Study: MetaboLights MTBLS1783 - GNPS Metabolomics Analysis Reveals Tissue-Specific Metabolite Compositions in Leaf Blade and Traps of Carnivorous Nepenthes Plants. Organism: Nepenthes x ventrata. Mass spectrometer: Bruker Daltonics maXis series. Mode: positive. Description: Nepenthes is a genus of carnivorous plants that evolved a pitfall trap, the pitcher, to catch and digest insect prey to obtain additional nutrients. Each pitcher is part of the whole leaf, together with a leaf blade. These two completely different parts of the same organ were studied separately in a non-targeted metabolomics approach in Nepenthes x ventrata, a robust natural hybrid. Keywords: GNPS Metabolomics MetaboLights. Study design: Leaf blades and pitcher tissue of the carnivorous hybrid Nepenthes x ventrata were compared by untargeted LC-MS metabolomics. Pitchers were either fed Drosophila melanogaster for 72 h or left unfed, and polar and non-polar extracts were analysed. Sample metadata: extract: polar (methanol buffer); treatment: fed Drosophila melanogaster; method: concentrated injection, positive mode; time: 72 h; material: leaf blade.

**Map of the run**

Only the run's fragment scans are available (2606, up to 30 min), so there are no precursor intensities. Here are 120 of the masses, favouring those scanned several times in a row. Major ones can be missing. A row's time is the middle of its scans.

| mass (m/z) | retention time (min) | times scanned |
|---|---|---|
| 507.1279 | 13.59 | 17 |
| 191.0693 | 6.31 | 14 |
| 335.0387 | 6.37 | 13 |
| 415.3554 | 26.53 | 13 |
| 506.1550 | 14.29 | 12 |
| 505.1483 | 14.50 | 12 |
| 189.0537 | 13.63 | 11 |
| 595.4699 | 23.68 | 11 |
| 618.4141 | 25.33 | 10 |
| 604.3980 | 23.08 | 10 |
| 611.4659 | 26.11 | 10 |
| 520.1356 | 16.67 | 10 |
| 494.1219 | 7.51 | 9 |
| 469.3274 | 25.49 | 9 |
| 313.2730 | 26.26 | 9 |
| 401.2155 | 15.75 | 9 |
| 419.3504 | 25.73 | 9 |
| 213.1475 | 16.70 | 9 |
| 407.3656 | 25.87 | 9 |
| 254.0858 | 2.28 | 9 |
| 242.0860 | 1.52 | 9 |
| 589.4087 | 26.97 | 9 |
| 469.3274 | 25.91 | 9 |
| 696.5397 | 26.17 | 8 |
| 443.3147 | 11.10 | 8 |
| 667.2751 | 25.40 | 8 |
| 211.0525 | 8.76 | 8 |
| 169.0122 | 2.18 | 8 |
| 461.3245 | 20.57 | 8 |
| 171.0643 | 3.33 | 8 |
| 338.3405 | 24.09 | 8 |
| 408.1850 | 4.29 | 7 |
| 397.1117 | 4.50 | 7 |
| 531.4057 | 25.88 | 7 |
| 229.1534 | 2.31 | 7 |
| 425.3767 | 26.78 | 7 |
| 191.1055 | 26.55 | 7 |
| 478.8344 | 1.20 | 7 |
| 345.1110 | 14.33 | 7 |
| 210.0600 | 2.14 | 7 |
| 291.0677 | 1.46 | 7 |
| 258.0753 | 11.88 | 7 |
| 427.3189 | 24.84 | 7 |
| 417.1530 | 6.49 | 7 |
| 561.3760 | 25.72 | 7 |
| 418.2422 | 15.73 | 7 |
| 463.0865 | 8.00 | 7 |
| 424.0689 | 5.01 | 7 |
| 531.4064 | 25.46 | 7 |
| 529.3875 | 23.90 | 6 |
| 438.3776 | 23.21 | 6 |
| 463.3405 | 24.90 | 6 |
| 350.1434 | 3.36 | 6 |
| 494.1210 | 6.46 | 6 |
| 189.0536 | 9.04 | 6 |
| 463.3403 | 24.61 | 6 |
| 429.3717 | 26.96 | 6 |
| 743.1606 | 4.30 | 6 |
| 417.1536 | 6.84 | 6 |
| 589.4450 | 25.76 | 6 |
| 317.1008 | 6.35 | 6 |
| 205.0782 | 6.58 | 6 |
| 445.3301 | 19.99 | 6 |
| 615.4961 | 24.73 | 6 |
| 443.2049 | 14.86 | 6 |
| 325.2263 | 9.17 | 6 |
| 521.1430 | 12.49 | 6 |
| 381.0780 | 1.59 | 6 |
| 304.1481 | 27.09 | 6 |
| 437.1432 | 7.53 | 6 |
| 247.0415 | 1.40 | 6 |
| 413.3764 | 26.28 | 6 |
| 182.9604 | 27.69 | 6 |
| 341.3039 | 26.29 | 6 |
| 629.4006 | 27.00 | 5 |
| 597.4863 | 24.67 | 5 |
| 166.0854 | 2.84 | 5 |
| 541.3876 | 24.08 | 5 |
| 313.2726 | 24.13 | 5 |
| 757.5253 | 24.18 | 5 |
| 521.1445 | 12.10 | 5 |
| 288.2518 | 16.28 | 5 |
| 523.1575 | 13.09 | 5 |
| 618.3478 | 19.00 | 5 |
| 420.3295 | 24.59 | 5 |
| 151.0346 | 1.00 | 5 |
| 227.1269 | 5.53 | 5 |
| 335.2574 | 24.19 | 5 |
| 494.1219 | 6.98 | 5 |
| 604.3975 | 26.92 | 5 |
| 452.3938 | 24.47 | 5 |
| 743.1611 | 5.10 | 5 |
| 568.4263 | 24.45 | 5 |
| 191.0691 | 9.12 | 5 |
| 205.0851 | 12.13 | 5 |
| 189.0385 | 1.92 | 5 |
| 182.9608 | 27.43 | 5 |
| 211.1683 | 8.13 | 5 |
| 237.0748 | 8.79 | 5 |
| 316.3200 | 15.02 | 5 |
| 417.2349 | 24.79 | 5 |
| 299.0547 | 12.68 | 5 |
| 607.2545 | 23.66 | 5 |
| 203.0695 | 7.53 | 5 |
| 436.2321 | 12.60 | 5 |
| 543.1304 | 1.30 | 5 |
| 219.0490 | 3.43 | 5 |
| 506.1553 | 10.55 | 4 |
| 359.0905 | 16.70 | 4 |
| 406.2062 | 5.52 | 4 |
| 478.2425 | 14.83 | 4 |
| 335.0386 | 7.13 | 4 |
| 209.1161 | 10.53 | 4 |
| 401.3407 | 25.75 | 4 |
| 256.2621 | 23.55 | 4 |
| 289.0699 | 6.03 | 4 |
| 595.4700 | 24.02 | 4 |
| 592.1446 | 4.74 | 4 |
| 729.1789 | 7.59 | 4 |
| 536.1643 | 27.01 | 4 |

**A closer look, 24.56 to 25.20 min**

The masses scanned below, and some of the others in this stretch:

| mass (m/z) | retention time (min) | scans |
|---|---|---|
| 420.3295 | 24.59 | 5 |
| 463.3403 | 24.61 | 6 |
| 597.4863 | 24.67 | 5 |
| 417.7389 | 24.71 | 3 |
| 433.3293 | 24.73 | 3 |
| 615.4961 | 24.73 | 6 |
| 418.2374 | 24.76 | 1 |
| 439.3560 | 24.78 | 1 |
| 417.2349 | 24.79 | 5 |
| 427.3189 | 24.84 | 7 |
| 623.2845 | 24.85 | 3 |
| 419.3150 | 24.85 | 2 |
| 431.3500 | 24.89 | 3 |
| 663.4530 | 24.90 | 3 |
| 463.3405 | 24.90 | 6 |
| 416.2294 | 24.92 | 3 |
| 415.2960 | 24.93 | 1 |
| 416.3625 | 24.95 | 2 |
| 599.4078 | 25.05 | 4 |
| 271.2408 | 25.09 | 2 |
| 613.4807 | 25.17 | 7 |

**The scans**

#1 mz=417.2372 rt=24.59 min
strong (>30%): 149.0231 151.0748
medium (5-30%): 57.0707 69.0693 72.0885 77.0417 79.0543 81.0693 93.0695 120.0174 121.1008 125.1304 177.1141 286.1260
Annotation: Likely formula C23H32N2O5 ([M+H]+, ion C23H33N2O5+). A better scan would help confirm this.
Peak formulas, by exact mass: 151.0748: C9H11O2+; 149.0231: C8H5O3+; 121.1008: C9H13+; 93.0695: C7H9+; 81.0693: C6H9+; 79.0543: C6H7+; 69.0693: C5H9+; 57.0707: C4H9+

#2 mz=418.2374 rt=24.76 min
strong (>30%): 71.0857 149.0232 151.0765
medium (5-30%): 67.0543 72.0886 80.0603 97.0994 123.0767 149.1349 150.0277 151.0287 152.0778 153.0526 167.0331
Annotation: Low-mass fragments fit 71.0857 C5H11+, 67.0543 C5H7+.

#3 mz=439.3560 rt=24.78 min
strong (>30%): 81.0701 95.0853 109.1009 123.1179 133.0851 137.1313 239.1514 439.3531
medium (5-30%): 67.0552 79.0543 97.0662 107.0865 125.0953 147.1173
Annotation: Low-mass fragments fit 109.1009 C8H13+, 95.0853 C7H11+, 81.0701 C6H9+, 79.0543 C6H7+.

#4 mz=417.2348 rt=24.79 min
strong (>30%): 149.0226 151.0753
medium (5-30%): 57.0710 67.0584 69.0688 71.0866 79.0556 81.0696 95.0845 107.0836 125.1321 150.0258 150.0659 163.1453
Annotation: Low-mass fragments fit 151.0753 C9H11O2+, 125.1321 C9H17+, 81.0696 C6H9+.

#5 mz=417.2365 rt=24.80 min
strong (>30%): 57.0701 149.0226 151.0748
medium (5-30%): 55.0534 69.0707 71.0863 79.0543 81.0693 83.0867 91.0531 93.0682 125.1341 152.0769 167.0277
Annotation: Tentative composition C23H33N2O5+. A better scan would help confirm this.
Peak formulas, by exact mass: 151.0748: C9H11O2+; 149.0226: C8H5O3+; 91.0531: C7H7+; 81.0693: C6H9+; 79.0543: C6H7+; 71.0863: C5H11+; 69.0707: C5H9+; 57.0701: C4H9+; 55.0534: C4H7+

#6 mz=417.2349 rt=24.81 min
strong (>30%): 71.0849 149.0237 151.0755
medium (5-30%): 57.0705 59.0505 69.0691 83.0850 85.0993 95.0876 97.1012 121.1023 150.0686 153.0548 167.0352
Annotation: Low-mass fragments fit 153.0548 C8H9O3+, 151.0755 C9H11O2+, 97.1012 C7H13+, 83.0850 C6H11+, 71.0849 C5H11+, 69.0691 C5H9+, 57.0705 C4H9+.

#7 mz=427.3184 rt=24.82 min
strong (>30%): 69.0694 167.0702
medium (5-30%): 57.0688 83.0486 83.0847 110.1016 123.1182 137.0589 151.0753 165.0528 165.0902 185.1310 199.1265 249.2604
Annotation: Tentative composition C28H43O3+.
Peak formulas, by exact mass: 167.0702: C9H11O3+; 165.0902: C10H13O2+; 151.0753: C9H11O2+; 137.0589: C8H9O2+; 83.0847: C6H11+; 83.0486: C5H7O+; 69.0694: C5H9+; 57.0688: C4H9+

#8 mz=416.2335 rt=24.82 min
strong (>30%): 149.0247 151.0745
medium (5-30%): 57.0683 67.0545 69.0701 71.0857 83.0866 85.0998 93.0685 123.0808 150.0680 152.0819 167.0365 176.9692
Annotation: Low-mass fragments fit 123.0808 C8H11O+, 71.0857 C5H11+, 69.0701 C5H9+, 67.0545 C5H7+.

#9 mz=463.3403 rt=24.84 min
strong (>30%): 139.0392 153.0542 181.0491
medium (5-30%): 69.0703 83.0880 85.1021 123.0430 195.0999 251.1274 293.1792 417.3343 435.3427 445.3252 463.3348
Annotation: Composition C28H47O5+; not identified further.
Peak formulas, by exact mass: 417.3343: C27H45O3+ (CH2O2 lost); 251.1274: C14H19O4+; 181.0491: C9H9O4+; 153.0542: C8H9O3+; 139.0392: C7H7O3+; 123.0430: C7H7O2+; 69.0703: C5H9+

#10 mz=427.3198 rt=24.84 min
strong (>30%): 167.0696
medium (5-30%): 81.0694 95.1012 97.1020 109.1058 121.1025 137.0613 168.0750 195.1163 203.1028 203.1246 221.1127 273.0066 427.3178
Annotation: Tentative composition C28H43O3+. Likely class: Prenol lipids.
Peak formulas, by exact mass: 427.3178: C28H43O3+ (precursor); 195.1163: C15H15+; 167.0696: C9H11O3+; 81.0694: C6H9+

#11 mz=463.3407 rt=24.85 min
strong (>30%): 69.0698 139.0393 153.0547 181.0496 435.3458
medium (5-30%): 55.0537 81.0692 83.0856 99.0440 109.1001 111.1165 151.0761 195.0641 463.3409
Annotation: Composition C28H47O5+; not identified further.
Peak formulas, by exact mass: 463.3409: C28H47O5+ (precursor); 435.3458: C27H47O4+ (CO lost); 195.0641: C10H11O4+; 181.0496: C9H9O4+; 153.0547: C8H9O3+; 139.0393: C7H7O3+; 111.1165: C8H15+; 109.1001: C8H13+; 99.0440: C5H7O2+; 83.0856: C6H11+; 81.0692: C6H9+; 69.0698: C5H9+; 55.0537: C4H7+

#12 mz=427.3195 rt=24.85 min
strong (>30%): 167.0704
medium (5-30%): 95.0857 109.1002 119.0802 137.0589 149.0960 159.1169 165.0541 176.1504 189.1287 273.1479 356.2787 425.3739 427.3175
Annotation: Tentative composition C28H43O3+. Likely class: Prenol lipids.
Possible structures for C28H42O3 [M+H]+ (probability): CC(C)=CCCC(C)=CCCC(C)=CCCC1(C)CCc2cc(OO)c(C)c(C)c2O1: 4%; CC(C)=CCCC(C)=CCCC(C)=CCCC1(C)CCc2c(C)c(C)c(O)c(O)c2O1: 4%; CC(C)=CCCC(C)=CCCC(C)=CCCC1(C)CCc2c(C)c(OO)cc(C)c2O1: 3%; something else: 89%
Peak formulas, by exact mass: 427.3175: C28H43O3+ (precursor); 273.1479: C17H21O3+; 167.0704: C9H11O3+; 165.0541: C9H9O3+; 159.1169: C12H15+; 149.0960: C10H13O+; 137.0589: C8H9O2+; 109.1002: C8H13+; 95.0857: C7H11+

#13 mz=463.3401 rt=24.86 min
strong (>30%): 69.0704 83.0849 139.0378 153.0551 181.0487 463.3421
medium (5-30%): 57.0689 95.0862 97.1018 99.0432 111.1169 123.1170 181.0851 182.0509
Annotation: Composition C28H47O5+; not identified further.
Peak formulas, by exact mass: 463.3421: C28H47O5+ (precursor); 181.0851: C10H13O3+; 181.0487: C9H9O4+; 153.0551: C8H9O3+; 139.0378: C7H7O3+; 123.1170: C9H15+; 111.1169: C8H15+; 99.0432: C5H7O2+; 97.1018: C7H13+; 95.0862: C7H11+; 83.0849: C6H11+; 69.0704: C5H9+; 57.0689: C4H9+

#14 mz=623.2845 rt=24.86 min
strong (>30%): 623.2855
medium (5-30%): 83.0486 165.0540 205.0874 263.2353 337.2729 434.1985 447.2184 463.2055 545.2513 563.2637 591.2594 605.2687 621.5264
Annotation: Tentative composition C36H39N4O6+. Likely class: Tetrapyrroles and derivatives.
Peak formulas, by exact mass: 623.2855: C36H39N4O6+ (precursor); 591.2594: C35H35N4O5+ (CH4O lost); 563.2637: C34H35N4O4+ (C2H4O2 lost); 434.1985: C29H26N2O2+•; 205.0874: C15H11N+•; 165.0540: C9H9O3+; 83.0486: C5H7O+

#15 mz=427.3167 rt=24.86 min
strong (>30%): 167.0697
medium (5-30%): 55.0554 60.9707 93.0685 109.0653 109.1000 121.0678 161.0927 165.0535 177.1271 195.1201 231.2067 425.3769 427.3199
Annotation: Composition C28H43O3+; not identified further. A better scan would help confirm this.

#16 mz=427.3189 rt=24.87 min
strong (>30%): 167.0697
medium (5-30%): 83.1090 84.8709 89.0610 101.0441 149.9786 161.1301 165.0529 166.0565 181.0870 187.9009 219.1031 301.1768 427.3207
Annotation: Tentative composition C28H43O3+. Likely class: Prenol lipids.
Peak formulas, by exact mass: 427.3207: C28H43O3+ (precursor); 167.0697: C9H11O3+

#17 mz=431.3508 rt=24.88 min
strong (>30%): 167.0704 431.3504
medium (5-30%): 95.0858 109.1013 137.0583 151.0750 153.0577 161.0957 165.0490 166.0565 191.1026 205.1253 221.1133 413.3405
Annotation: Composition C28H47O3+; not identified further.
Peak formulas, by exact mass: 431.3504: C28H47O3+ (precursor); 413.3405: C28H45O2+ (H2O lost); 167.0704: C9H11O3+; 161.0957: C11H13O+; 151.0750: C9H11O2+; 109.1013: C8H13+; 95.0858: C7H11+

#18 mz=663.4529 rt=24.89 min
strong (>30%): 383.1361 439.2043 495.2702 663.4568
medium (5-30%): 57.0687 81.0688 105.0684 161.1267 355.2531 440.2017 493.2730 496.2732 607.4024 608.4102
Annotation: Likely formula C42H63O4P ([M+H]+, ion C42H64O4P+).

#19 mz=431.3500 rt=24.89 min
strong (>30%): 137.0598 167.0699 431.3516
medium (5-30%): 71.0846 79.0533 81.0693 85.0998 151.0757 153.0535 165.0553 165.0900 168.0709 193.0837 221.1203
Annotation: Tentative composition C28H47O3+.
Peak formulas, by exact mass: 431.3516: C28H47O3+ (precursor); 167.0699: C9H11O3+; 165.0900: C10H13O2+; 153.0535: C8H9O3+; 151.0757: C9H11O2+; 137.0598: C8H9O2+; 81.0693: C6H9+; 79.0533: C6H7+; 71.0846: C5H11+

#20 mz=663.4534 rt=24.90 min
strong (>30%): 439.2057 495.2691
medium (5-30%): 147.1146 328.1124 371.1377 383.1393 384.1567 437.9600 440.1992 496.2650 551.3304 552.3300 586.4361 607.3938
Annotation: Tentative composition C42H64O4P+.

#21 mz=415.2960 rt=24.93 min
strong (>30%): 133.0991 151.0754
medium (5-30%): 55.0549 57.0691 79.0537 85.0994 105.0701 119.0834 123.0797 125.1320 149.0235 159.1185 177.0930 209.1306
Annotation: Low-mass fragments fit 151.0754 C9H11O2+, 125.1320 C9H17+, 105.0701 C8H9+, 79.0537 C6H7+, 57.0691 C4H9+.

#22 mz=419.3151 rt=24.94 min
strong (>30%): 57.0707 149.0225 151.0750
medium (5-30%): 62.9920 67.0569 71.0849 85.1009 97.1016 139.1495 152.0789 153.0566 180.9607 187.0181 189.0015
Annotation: Tentative composition C26H43O4+. Likely class: Benzene and substituted derivatives.
Possible structures for C26H42O4 [M+H]+ (probability): Diisononyl phthalate, CC(C)CCCCCCOC(=O)c1ccccc1C(=O)OCCCCCCC(C)C: 22%; bis(4,5-dimethylheptyl) benzene-1,2-dicarboxylate, CCC(C)C(C)CCCOC(=O)c1ccccc1C(=O)OCCCC(C)C(C)CC: 6%; bis(2,6-dimethylheptan-2-yl) benzene-1,2-dicarboxylate, CC(C)CCCC(C)(C)OC(=O)c1ccccc1C(=O)OC(C)(C)CCCC(C)C: 3%; something else: 69%
Peak formulas, by exact mass: 151.0750: C9H11O2+; 149.0225: C8H5O3+; 97.1016: C7H13+; 85.1009: C6H13+; 71.0849: C5H11+

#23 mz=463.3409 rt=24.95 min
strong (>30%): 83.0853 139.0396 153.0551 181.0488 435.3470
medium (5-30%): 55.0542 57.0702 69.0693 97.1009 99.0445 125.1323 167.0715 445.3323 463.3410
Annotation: Composition C28H47O5+; not identified further.
Peak formulas, by exact mass: 463.3410: C28H47O5+ (precursor); 435.3470: C27H47O4+ (CO lost); 181.0488: C9H9O4+; 153.0551: C8H9O3+; 139.0396: C7H7O3+; 125.1323: C9H17+; 99.0445: C5H7O2+; 97.1009: C7H13+; 83.0853: C6H11+; 69.0693: C5H9+; 57.0702: C4H9+; 55.0542: C4H7+

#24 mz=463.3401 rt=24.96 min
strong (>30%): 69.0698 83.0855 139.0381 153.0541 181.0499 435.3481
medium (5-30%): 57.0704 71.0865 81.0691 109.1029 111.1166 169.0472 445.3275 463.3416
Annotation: Composition C28H47O5+; not identified further.
Peak formulas, by exact mass: 463.3416: C28H47O5+ (precursor); 181.0499: C9H9O4+; 153.0541: C8H9O3+; 139.0381: C7H7O3+; 111.1166: C8H15+; 83.0855: C6H11+; 81.0691: C6H9+; 69.0698: C5H9+; 57.0704: C4H9+

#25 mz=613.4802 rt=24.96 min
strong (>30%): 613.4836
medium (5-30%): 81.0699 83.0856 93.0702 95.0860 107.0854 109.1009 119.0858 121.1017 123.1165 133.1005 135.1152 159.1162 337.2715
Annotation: Likely formula C39H64O5 ([M+H]+, ion C39H65O5+).
Peak formulas, by exact mass: 613.4836: C39H65O5+ (precursor); 337.2715: C21H37O3+; 159.1162: C12H15+; 133.1005: C10H13+; 123.1165: C9H15+; 121.1017: C9H13+; 119.0858: C9H11+; 109.1009: C8H13+; 107.0854: C8H11+; 95.0860: C7H11+; 93.0702: C7H9+; 83.0856: C6H11+; 81.0699: C6H9+

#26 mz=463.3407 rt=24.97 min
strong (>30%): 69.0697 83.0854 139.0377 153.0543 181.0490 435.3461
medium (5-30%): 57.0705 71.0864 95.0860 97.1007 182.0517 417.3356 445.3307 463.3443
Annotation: Composition C28H47O5+; not identified further.
Peak formulas, by exact mass: 463.3443: C28H47O5+ (precursor); 445.3307: C28H45O4+ (H2O lost); 435.3461: C27H47O4+ (CO lost); 417.3356: C27H45O3+ (CH2O2 lost); 181.0490: C9H9O4+; 153.0543: C8H9O3+; 139.0377: C7H7O3+; 97.1007: C7H13+; 95.0860: C7H11+; 83.0854: C6H11+; 69.0697: C5H9+; 57.0705: C4H9+

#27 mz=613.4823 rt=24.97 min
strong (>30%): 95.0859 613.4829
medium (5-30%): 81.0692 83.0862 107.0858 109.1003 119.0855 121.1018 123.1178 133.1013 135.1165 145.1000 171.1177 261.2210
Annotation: Likely formula C39H64O5 ([M+H]+, ion C39H65O5+). Likely class: Glycerolipids.
Peak formulas, by exact mass: 613.4829: C39H65O5+ (precursor); 261.2210: C18H29O+; 145.1000: C11H13+; 135.1165: C10H15+; 133.1013: C10H13+; 121.1018: C9H13+; 119.0855: C9H11+; 109.1003: C8H13+; 107.0858: C8H11+; 95.0859: C7H11+; 83.0862: C6H11+; 81.0692: C6H9+

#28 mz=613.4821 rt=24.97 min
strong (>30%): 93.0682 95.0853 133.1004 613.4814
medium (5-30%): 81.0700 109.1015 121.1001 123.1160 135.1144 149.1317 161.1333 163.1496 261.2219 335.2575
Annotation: Likely formula C39H64O5 ([M+H]+, ion C39H65O5+). Likely class: Glycerolipids.
Peak formulas, by exact mass: 613.4814: C39H65O5+ (precursor); 335.2575: C21H35O3+; 149.1317: C11H17+; 133.1004: C10H13+; 123.1160: C9H15+; 121.1001: C9H13+; 109.1015: C8H13+; 95.0853: C7H11+; 81.0700: C6H9+

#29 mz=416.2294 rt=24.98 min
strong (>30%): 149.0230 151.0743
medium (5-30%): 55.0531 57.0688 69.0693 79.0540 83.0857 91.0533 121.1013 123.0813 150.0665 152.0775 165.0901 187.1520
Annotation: Low-mass fragments fit 121.1013 C9H13+, 91.0533 C7H7+, 83.0857 C6H11+, 79.0540 C6H7+, 69.0693 C5H9+. Possible markers: 91.0533 (benzyl or tropylium).

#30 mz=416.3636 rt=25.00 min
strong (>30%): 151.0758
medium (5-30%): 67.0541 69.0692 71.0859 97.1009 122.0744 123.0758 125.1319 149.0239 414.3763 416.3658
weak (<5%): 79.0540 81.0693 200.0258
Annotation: Low-mass fragments fit 125.1319 C9H17+, 97.1009 C7H13+, 71.0859 C5H11+, 69.0692 C5H9+, 67.0541 C5H7+.

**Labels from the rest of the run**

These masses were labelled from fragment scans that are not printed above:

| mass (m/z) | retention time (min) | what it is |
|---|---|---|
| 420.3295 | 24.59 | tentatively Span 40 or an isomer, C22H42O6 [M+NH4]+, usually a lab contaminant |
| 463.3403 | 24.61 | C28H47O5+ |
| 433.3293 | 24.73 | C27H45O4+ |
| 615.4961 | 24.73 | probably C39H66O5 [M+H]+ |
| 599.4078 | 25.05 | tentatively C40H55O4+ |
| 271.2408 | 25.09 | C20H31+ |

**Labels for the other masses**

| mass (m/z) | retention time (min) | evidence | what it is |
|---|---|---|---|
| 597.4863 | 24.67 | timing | probably [M+H-H2O]+ of the molecule that gives 615.4961 (C39H66O5) |
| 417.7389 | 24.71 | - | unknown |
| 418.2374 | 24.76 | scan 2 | unknown |
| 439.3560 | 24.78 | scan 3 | unknown |
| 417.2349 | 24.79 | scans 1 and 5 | probably C23H32N2O5 [M+H]+ |
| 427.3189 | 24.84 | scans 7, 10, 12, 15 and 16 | tentatively C28H43O3+ |
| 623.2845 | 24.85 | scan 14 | tentatively C36H39N4O6+ |
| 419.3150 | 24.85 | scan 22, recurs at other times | tentatively C26H43O4+ (perhaps background, or a peak's tail) |
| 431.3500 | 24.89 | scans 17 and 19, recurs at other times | C28H47O3+ (perhaps background, or a peak's tail) |
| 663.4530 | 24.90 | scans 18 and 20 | probably C42H63O4P [M+H]+ |
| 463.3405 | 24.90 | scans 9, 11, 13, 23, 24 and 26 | C28H47O5+ |
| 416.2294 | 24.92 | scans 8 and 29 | unknown |
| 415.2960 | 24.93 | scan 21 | unknown |
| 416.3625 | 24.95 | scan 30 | unknown |
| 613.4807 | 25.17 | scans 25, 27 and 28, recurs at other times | probably C39H64O5 [M+H]+ (perhaps background, or a peak's tail) |

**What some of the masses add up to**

- At 24.73 min, 2 masses probably come from one molecule, C39H66O5: 615.4961 [M+H]+ and 597.4863 [M+H-H2O]+.